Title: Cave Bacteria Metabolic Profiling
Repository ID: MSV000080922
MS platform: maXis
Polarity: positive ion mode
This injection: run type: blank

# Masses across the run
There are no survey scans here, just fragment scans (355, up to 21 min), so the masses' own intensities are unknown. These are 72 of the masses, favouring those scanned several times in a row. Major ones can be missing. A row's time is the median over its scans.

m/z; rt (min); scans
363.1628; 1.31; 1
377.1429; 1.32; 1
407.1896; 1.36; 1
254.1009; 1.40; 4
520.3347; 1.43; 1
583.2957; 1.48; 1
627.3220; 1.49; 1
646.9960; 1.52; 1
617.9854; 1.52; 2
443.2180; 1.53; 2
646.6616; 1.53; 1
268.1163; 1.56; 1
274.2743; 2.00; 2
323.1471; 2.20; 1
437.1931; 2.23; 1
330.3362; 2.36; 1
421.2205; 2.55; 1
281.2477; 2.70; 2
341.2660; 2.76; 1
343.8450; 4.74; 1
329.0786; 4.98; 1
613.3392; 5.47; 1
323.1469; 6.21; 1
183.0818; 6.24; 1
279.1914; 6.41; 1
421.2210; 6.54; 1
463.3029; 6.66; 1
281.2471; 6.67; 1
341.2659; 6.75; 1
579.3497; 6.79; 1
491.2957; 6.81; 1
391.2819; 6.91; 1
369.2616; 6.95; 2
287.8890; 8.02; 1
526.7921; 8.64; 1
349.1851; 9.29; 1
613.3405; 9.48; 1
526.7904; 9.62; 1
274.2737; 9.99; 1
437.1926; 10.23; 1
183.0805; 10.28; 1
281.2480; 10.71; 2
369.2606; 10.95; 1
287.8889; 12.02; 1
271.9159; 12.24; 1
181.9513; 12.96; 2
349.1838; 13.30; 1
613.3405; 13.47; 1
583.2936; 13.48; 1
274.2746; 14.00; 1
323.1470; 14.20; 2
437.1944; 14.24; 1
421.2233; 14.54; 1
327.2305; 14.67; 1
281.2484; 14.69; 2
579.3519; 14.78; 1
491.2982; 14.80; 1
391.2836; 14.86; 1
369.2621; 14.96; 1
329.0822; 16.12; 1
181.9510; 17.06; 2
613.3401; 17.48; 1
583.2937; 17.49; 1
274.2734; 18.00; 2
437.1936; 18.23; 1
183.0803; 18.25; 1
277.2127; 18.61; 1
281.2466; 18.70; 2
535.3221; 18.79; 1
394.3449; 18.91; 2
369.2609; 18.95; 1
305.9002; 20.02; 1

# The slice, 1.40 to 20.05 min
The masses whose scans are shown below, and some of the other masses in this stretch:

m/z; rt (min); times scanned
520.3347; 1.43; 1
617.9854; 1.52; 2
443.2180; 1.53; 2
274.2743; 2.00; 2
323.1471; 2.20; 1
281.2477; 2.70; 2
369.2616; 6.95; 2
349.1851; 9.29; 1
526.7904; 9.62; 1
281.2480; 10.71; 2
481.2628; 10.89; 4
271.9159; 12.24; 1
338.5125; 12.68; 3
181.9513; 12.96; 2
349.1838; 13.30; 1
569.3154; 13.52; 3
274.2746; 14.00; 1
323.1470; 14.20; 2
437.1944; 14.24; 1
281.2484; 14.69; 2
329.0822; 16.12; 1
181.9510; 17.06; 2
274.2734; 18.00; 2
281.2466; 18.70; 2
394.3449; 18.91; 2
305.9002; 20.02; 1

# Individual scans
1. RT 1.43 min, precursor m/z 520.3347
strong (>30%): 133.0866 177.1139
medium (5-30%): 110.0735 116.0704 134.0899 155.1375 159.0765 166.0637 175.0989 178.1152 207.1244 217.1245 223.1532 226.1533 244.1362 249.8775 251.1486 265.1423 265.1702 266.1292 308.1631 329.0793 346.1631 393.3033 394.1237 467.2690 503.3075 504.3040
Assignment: Neutral losses: NH3 to 503.3075. Tentative composition C22H50NO12+.

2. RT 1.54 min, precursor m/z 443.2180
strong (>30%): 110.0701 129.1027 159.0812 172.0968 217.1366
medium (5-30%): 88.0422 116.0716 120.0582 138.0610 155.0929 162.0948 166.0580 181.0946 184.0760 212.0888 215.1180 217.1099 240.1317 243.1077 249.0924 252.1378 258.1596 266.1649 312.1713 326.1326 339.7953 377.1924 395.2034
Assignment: Small ions: 116.0716 C5H10NO2+.

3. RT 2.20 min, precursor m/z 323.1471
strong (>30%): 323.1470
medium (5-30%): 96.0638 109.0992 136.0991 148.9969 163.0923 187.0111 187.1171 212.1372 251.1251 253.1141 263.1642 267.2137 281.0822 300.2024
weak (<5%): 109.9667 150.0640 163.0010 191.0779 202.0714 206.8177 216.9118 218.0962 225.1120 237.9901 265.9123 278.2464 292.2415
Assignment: Tentative composition C15H24NaO6+. This spectrum alone may not be enough to confirm it.

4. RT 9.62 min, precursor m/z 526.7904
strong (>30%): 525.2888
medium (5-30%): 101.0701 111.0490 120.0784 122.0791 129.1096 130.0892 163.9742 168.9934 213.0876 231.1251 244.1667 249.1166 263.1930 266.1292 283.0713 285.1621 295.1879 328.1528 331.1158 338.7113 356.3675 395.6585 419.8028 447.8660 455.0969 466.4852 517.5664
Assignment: Small ions: 101.0701 C4H9N2O+.

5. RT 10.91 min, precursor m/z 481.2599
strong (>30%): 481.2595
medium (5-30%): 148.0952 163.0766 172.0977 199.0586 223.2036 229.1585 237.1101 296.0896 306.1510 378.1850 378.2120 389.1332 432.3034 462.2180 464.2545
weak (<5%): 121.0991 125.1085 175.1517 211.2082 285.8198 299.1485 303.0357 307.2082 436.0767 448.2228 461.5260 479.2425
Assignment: Small ions: 148.0952 C6H14NO3+, 125.1085 C7H13N2+.

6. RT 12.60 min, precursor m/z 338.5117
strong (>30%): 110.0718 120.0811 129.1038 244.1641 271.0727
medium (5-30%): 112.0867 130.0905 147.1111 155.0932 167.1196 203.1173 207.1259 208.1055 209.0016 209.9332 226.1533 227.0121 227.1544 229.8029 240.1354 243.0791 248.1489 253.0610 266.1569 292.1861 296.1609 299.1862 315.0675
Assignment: No annotation.

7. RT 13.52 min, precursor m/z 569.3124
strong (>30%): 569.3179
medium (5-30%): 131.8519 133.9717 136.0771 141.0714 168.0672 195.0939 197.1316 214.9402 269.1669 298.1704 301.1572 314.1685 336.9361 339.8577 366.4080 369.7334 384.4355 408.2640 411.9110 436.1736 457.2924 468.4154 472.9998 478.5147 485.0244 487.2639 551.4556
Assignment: Tentative composition C24H50NaO13+. This ion alone may not settle the call. Some main peaks are unassigned, so the spectrum may be mixed.

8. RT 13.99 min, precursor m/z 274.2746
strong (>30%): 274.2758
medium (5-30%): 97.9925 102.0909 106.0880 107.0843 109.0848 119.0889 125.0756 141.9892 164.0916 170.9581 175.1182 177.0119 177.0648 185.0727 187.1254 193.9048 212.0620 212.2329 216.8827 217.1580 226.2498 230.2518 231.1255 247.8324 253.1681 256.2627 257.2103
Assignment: Neutral losses: H2O to 256.2627. Tentative composition C16H36NO2+.

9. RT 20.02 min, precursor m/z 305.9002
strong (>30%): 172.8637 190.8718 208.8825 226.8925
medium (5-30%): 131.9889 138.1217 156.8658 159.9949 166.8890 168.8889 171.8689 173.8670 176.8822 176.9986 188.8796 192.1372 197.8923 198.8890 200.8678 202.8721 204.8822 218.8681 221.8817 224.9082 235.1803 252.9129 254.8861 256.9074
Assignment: Ranked ion formulas (unconfirmed): C7H5BrN3O2S2+, score 0.15.

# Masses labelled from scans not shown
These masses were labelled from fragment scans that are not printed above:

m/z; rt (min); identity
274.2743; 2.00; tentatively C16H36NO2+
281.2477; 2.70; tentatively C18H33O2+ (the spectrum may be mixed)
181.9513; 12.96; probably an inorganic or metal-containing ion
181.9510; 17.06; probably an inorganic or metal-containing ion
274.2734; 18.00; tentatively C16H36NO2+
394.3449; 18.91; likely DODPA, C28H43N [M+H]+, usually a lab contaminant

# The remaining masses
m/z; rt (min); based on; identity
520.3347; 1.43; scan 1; tentatively C22H50NO12+
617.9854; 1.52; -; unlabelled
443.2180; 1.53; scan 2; unlabelled
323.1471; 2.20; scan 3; tentatively C15H24NaO6+
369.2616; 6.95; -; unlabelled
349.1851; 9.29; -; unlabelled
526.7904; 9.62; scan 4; unlabelled
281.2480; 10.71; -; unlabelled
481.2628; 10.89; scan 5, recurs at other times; unlabelled (perhaps background, or a peak's tail)
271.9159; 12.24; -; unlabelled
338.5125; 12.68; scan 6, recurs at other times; unlabelled (perhaps background, or a peak's tail)
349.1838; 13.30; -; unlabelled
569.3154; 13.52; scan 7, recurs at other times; tentatively C24H50NaO13+ (the spectrum may be mixed) (perhaps background, or a peak's tail)
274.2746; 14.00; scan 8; tentatively C16H36NO2+
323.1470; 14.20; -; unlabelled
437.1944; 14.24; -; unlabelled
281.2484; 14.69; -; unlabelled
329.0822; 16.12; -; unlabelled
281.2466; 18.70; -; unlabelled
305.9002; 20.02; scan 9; unlabelled